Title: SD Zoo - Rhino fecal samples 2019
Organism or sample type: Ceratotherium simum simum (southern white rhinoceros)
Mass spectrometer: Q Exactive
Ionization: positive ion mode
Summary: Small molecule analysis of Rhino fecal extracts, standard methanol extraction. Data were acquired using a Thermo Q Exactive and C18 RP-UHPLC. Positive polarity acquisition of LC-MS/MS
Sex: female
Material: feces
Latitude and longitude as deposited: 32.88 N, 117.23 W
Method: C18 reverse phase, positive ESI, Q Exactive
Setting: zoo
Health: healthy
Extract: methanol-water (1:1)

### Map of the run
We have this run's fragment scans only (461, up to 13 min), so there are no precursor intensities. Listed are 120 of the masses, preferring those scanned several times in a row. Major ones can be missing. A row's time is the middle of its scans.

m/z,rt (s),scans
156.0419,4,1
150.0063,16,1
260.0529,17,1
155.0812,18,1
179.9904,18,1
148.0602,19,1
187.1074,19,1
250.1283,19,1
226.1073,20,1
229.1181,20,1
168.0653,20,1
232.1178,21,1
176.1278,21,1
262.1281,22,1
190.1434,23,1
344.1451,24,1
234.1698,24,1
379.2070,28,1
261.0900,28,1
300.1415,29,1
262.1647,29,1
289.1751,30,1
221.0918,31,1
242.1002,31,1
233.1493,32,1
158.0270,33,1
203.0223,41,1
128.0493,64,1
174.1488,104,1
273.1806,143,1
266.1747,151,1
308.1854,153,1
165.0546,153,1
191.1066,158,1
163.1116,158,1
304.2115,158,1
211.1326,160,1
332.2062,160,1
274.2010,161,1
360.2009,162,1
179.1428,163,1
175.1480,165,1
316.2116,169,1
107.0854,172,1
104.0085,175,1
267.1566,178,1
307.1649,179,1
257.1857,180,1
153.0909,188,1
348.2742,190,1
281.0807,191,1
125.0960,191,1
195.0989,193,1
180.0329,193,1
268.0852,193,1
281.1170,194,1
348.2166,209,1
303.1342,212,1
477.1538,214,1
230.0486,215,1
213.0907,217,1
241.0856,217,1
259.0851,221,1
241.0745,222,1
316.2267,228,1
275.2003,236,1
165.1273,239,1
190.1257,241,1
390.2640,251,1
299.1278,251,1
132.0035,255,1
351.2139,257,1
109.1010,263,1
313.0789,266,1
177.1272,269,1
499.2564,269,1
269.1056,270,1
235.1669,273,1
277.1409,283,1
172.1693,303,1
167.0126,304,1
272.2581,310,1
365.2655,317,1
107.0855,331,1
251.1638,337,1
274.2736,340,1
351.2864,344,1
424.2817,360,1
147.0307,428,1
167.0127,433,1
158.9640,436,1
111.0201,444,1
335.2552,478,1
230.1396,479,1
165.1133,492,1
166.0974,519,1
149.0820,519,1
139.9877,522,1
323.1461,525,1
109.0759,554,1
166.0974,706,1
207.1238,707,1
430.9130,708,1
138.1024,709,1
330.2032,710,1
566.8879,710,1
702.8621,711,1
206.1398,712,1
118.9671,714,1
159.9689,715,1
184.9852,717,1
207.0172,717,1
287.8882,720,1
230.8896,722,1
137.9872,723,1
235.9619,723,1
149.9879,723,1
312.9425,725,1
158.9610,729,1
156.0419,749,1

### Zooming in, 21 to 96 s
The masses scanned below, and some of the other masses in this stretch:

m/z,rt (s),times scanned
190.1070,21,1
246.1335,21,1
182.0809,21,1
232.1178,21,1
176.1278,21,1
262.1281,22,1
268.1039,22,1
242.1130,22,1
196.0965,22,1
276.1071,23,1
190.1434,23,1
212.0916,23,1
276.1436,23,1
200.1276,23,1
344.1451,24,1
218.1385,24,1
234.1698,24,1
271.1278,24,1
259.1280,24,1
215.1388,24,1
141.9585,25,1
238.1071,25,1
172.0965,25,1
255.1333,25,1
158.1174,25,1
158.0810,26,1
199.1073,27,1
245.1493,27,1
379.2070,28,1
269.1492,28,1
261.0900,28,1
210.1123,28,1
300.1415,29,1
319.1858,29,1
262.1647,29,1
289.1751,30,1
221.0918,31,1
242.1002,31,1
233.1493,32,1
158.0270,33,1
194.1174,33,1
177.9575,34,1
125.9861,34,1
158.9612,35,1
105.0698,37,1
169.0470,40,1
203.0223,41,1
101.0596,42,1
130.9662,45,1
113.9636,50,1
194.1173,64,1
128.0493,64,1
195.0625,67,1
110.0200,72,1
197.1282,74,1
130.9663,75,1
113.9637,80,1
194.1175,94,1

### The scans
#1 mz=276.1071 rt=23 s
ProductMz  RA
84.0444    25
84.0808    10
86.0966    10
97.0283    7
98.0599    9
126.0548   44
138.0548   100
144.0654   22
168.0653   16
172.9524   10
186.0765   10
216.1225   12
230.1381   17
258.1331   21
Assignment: Assigned ions: 138.0548 C7H8NO2+, 126.0548 C6H8NO2+. [M+H-H2O]+ of C11H19NO8; best candidate, uncertain: N-Acetylmuramic Acid, CC(=O)NC1C(O)OC(CO)C(O)C1OC(C)C(=O)O. Likely class: Organooxygen compounds.
Possible structures (probability):
N-Acetylmuramic Acid, CC(=O)NC1C(O)OC(CO)C(O)C1OC(C)C(=O)O as [M+H-H2O]+, p=69%
CC(O)=NC1C2OCC(O2)C(O)C1OC(C)C(=O)O as [M+H]+, p=17%
something else, p=14%

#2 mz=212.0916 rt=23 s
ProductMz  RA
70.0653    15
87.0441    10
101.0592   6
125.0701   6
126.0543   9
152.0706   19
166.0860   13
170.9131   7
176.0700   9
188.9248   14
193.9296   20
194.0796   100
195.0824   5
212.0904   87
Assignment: Assigned product ions: 166.0860 C9H12NO2+, 152.0706 C8H10NO2+, 87.0441 C4H7O2+, 70.0653 C4H8N+. Ion C10H14NO4+, likely [M+H]+ of C10H13NO4; structure open.

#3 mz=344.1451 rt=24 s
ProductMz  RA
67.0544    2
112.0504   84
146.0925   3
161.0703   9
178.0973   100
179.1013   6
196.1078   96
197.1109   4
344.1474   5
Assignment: Ion formula probably C14H22N3O7+. This ion alone may not settle the call.

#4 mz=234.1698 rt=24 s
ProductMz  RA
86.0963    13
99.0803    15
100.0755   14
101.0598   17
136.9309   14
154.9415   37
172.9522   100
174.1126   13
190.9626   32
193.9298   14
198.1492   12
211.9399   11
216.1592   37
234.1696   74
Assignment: Fragments: 216.1592 C11H22NO3+, 101.0598 C5H9O2+. Ion C11H24NO4+, likely [M+H]+ of C11H23NO4; structure open.

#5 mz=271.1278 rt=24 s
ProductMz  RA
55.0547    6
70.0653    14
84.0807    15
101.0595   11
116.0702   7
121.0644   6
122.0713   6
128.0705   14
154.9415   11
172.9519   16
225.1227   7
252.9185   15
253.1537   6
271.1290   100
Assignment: Ion formula probably C12H19N2O5+. Likely class: Carboxylic acids and derivatives. A better scan would help confirm this.

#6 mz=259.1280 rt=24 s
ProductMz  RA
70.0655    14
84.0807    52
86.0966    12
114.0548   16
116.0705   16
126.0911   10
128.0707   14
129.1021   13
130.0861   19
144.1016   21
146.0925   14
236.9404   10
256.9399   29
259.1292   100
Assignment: Assigned product ions: 144.1016 C7H14NO2+, 130.0861 C6H12NO2+, 116.0705 C5H10NO2+, 114.0548 C5H8NO2+, 84.0807 C5H10N+, 70.0655 C4H8N+. Ion formula probably C11H19N2O5+.

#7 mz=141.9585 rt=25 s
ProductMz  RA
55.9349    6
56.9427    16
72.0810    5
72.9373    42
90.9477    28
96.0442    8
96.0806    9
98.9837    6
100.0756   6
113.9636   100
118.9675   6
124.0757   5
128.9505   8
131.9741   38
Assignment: Likely iron adduct ion: FeC3H4NO2+.

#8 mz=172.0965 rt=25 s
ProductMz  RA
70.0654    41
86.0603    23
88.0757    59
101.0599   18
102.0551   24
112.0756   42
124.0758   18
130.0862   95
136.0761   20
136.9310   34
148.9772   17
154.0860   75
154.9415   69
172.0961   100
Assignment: Fragments: 154.0860 C8H12NO2+, 130.0862 C6H12NO2+, 112.0756 C6H10NO+, 88.0757 C4H10NO+. Ion C8H14NO3+, likely [M+H]+ of C8H13NO3; structure open.

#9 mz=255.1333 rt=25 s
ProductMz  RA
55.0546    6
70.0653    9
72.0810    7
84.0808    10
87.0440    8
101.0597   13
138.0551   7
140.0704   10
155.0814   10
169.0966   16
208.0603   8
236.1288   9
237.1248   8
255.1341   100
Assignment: The ion is C12H19N2O4+. A better scan would help confirm this.

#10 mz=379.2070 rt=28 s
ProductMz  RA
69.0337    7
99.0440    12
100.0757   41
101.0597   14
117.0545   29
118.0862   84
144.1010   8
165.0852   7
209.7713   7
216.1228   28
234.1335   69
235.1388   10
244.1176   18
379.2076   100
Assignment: Assigned ions: 234.1335 C10H20NO5+, 118.0862 C5H12NO2+, 117.0545 C5H9O3+, 100.0757 C5H10NO+. Ion C16H31N2O8+, likely [M+H]+ of C16H30N2O8; structure open.

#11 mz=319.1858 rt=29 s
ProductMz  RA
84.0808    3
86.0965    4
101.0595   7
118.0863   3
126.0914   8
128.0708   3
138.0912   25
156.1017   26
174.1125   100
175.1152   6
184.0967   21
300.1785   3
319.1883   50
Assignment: Ion formula probably C14H27N2O6+. This ion alone may not settle the call.

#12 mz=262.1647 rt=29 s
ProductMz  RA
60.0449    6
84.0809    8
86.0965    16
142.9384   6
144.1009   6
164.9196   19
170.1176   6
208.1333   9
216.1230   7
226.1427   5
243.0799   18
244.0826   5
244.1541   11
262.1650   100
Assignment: Fragment formulas: 244.1541 C12H22NO4+, 208.1333 C12H18NO2+, 86.0965 C5H12N+, 84.0809 C5H10N+. Ion C12H24NO5+, likely [M+H]+ of C12H23NO5; structure open.

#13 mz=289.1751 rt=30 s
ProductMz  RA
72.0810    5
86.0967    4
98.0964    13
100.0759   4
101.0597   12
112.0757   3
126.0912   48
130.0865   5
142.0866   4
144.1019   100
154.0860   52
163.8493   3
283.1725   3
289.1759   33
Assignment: Peaks explained: 154.0860 C8H12NO2+, 144.1019 C7H14NO2+. Ion formula probably C13H25N2O5+.

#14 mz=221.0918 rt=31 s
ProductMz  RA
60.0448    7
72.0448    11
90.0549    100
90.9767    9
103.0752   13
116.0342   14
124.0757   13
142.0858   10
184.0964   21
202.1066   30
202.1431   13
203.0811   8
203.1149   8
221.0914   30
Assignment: Ion C11H13N2O3+, likely [M+H]+ of C11H12N2O3; structure open. A better scan would help confirm this.
Possible structures for C11H12N2O3 [M+H]+ (probability):
5-hydroxy-l-tryptophan, NC(Cc1c[nH]c2ccc(O)cc12)C(=O)O, p=15%
something else, p=85%

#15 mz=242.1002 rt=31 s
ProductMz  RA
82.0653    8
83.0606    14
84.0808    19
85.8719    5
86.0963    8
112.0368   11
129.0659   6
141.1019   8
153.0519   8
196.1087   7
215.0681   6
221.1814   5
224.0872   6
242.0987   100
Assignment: The ion is C9H17NNaO5+. A better scan would help confirm this.

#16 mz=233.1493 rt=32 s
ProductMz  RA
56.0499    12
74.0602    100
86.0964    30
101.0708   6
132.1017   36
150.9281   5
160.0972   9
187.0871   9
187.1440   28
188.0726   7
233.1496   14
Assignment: Fragment formulas: 132.1017 C6H14NO2+, 74.0602 C3H8NO+. Ion C10H21N2O4+, likely [M+H]+ of C10H20N2O4; structure open. Likely class: Carboxylic acids and derivatives.

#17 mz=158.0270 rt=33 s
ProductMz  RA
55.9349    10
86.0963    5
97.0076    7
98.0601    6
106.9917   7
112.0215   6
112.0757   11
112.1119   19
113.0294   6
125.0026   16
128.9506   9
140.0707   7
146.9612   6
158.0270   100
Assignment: Ion formula probably C6H8NO2S+. The call may need more than this one scan.

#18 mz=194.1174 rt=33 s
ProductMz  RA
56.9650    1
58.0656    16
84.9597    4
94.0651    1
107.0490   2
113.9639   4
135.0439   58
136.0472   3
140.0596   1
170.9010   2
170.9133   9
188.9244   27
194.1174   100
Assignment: Assigned product ions: 135.0439 C8H7O2+, 58.0656 C3H8N+. [M]+ of C11H16NO2; best candidate, uncertain: (4-carboxyphenyl)methyl-trimethylazanium, C[N+](C)(C)Cc1ccc(C(=O)O)cc1. Likely class: Benzene and substituted derivatives.
Possible structures for C11H16NO2 [M]+ (probability):
(4-carboxyphenyl)methyl-trimethylazanium, C[N+](C)(C)Cc1ccc(C(=O)O)cc1, p=67%
(3-carboxyphenyl)methyl-trimethylazanium, C[N+](C)(C)Cc1cccc(C(=O)O)c1, p=3%
something else, p=30%

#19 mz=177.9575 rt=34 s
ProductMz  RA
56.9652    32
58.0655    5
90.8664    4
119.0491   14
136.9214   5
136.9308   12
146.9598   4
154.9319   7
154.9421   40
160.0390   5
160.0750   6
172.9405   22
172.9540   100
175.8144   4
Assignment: Reads as inorganic or metal-containing ion.

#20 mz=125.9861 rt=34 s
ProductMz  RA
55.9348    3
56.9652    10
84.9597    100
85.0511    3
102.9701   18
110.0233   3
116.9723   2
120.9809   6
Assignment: Likely calcium adduct ion: CaC3H4NO2+.

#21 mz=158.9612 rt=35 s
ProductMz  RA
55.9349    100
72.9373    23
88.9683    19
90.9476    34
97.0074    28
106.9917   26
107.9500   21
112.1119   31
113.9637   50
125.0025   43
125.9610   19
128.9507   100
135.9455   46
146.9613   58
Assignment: Reads as inorganic or metal-containing ion.

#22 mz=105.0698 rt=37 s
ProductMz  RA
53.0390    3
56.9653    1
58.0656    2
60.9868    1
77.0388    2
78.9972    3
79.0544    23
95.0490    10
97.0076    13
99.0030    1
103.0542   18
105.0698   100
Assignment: The ion is C8H9+.

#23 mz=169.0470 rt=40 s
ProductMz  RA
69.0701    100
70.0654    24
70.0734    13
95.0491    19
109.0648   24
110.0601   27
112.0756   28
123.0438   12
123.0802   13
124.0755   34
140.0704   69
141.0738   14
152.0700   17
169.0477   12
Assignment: Fragments with one fitting formula: 69.0701 C5H9+.

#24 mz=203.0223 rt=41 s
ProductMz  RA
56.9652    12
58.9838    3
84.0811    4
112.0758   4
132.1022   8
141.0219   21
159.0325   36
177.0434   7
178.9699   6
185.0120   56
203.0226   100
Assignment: Likely calcium adduct ion: CaC6H11O5+.

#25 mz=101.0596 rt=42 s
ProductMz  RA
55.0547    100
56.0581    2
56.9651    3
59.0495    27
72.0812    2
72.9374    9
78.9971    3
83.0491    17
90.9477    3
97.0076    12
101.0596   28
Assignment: Assigned ions: 83.0491 C5H7O+, 59.0495 C3H7O+, 55.0547 C4H7+. [M+H]+ of C5H8O2; best candidate, uncertain: 5-valerolactone, O=C1CCCCO1. Likely class: Lactones.
Possible structures for C5H8O2 [M+H]+ (probability):
5-valerolactone, O=C1CCCCO1, p=64%
Gamma-Valerolactone, CC1CCC(=O)O1, p=5%
something else, p=31%

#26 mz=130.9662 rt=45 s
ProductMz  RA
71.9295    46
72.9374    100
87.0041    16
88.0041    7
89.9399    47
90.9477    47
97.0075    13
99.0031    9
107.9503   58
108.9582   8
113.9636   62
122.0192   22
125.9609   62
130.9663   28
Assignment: Reads as inorganic or metal-containing ion.

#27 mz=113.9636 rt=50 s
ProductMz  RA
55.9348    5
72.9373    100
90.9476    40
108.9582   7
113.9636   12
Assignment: Reads as inorganic or metal-containing ion.

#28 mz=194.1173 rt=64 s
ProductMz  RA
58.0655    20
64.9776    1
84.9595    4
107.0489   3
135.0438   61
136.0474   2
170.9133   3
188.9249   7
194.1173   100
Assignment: Peaks explained: 135.0438 C8H7O2+, 107.0489 C7H7O+, 58.0655 C3H8N+. [M]+ of C11H16NO2; best candidate, uncertain: (4-carboxyphenyl)methyl-trimethylazanium, C[N+](C)(C)Cc1ccc(C(=O)O)cc1.
Possible structures for C11H16NO2 [M]+ (probability):
(4-carboxyphenyl)methyl-trimethylazanium, C[N+](C)(C)Cc1ccc(C(=O)O)cc1, p=56%
(3-carboxyphenyl)methyl-trimethylazanium, C[N+](C)(C)Cc1cccc(C(=O)O)c1, p=6%
something else, p=38%

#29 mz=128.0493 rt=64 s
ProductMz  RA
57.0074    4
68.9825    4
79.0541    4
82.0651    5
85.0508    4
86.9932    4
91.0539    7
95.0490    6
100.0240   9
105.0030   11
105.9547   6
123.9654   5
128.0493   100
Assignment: Ion formula probably C9H6N+. This ion alone may not settle the call.

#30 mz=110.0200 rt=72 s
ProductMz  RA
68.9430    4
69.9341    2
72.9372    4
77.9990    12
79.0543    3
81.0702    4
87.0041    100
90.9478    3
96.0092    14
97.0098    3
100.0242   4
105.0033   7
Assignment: Reads as inorganic or metal-containing ion.

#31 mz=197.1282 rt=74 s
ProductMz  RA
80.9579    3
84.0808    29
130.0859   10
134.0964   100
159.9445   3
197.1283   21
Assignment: Likely alpha-Amino-1H-pyrrole-1-hexanoic acid, NC(CCCCn1cccc1)C(=O)O (C10H16N2O2, [M+H]+). Likely class: Carboxylic acids and derivatives.
Possible structures for C10H16N2O2 [M+H]+ (probability):
alpha-Amino-1H-pyrrole-1-hexanoic acid, NC(CCCCn1cccc1)C(=O)O, p=72%
something else, p=28%

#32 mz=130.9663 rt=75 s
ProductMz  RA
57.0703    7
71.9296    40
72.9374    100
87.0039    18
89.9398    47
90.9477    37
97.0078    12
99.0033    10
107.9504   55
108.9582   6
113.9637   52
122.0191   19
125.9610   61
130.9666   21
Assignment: Reads as inorganic or metal-containing ion.

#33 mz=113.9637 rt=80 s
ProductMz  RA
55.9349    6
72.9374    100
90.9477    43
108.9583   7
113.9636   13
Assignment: Reads as inorganic or metal-containing ion.

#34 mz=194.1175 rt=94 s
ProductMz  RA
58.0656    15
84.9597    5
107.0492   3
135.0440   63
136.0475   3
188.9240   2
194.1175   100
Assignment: [M]+ of C11H16NO2; best candidate, uncertain: (4-carboxyphenyl)methyl-trimethylazanium, C[N+](C)(C)Cc1ccc(C(=O)O)cc1.
Possible structures for C11H16NO2 [M]+ (probability):
(4-carboxyphenyl)methyl-trimethylazanium, C[N+](C)(C)Cc1ccc(C(=O)O)cc1, p=57%
(3-carboxyphenyl)methyl-trimethylazanium, C[N+](C)(C)Cc1cccc(C(=O)O)c1, p=6%
something else, p=37%

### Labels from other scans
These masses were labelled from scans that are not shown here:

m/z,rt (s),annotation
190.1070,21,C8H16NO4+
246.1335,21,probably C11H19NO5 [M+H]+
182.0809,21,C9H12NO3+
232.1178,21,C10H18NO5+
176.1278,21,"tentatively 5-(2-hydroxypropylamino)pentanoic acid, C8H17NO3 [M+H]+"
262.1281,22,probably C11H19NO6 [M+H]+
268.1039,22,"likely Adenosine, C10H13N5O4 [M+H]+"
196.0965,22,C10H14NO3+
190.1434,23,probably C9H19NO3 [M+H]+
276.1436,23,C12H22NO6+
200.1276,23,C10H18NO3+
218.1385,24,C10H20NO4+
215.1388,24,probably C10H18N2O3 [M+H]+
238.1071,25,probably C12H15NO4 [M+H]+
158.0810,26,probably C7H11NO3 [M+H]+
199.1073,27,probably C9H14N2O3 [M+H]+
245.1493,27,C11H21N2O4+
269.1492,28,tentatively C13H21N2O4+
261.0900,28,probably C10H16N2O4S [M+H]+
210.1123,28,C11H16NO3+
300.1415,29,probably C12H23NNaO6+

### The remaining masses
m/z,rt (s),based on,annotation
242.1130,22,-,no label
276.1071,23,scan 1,"tentatively N-Acetylmuramic Acid, C11H19NO8 [M+H-H2O]+"
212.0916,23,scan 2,probably C10H13NO4 [M+H]+
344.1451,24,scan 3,tentatively C14H22N3O7+
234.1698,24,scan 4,probably C11H23NO4 [M+H]+
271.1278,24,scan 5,tentatively C12H19N2O5+
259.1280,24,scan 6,tentatively C11H19N2O5+
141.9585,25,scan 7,probably an iron adduct ion
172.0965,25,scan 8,probably C8H13NO3 [M+H]+
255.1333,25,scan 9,probably C12H19N2O4+
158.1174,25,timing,probably [M+H-H2O]+ of the molecule that gives 176.1278 (tentatively 5-(2-hydroxypropylamino)pentanoic acid)
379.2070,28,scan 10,probably C16H30N2O8 [M+H]+
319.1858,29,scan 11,tentatively C14H27N2O6+
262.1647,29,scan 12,probably C12H23NO5 [M+H]+
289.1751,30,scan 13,tentatively C13H25N2O5+
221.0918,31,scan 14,probably C11H12N2O3 [M+H]+
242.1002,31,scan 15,probably C9H17NNaO5+
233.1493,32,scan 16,probably C10H20N2O4 [M+H]+
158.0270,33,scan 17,tentatively C6H8NO2S+
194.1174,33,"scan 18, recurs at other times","tentatively (4-carboxyphenyl)methyl-trimethylazanium, C11H16NO2 [M]+, usually a lab contaminant (perhaps background, or a peak's tail)"
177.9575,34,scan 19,probably an inorganic or metal-containing ion
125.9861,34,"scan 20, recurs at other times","probably a calcium adduct ion (perhaps background, or a peak's tail)"
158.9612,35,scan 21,probably an inorganic or metal-containing ion
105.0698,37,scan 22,probably C8H9+
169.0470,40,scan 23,no label
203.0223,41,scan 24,probably a calcium adduct ion
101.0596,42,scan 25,"tentatively 5-valerolactone, C5H8O2 [M+H]+"
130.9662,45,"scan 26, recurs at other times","probably an inorganic or metal-containing ion (perhaps background, or a peak's tail)"
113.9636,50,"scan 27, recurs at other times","probably an inorganic or metal-containing ion (perhaps background, or a peak's tail)"
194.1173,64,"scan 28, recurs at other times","tentatively (4-carboxyphenyl)methyl-trimethylazanium, C11H16NO2 [M]+, usually a lab contaminant (perhaps background, or a peak's tail)"
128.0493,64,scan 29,tentatively C9H6N+
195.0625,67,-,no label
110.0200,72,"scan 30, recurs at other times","probably an inorganic or metal-containing ion (perhaps background, or a peak's tail)"
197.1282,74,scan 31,"likely alpha-Amino-1H-pyrrole-1-hexanoic acid, C10H16N2O2 [M+H]+"
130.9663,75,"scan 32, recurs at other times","probably an inorganic or metal-containing ion (perhaps background, or a peak's tail)"
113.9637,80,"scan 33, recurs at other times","probably an inorganic or metal-containing ion (perhaps background, or a peak's tail)"
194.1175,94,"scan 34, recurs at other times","tentatively (4-carboxyphenyl)methyl-trimethylazanium, C11H16NO2 [M]+, usually a lab contaminant (perhaps background, or a peak's tail)"

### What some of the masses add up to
- At 21 s, 2 masses probably come from one molecule, tentatively 5-(2-hydroxypropylamino)pentanoic acid (C8H17NO3): 176.1278 [M+H]+ and 158.1174 [M+H-H2O]+.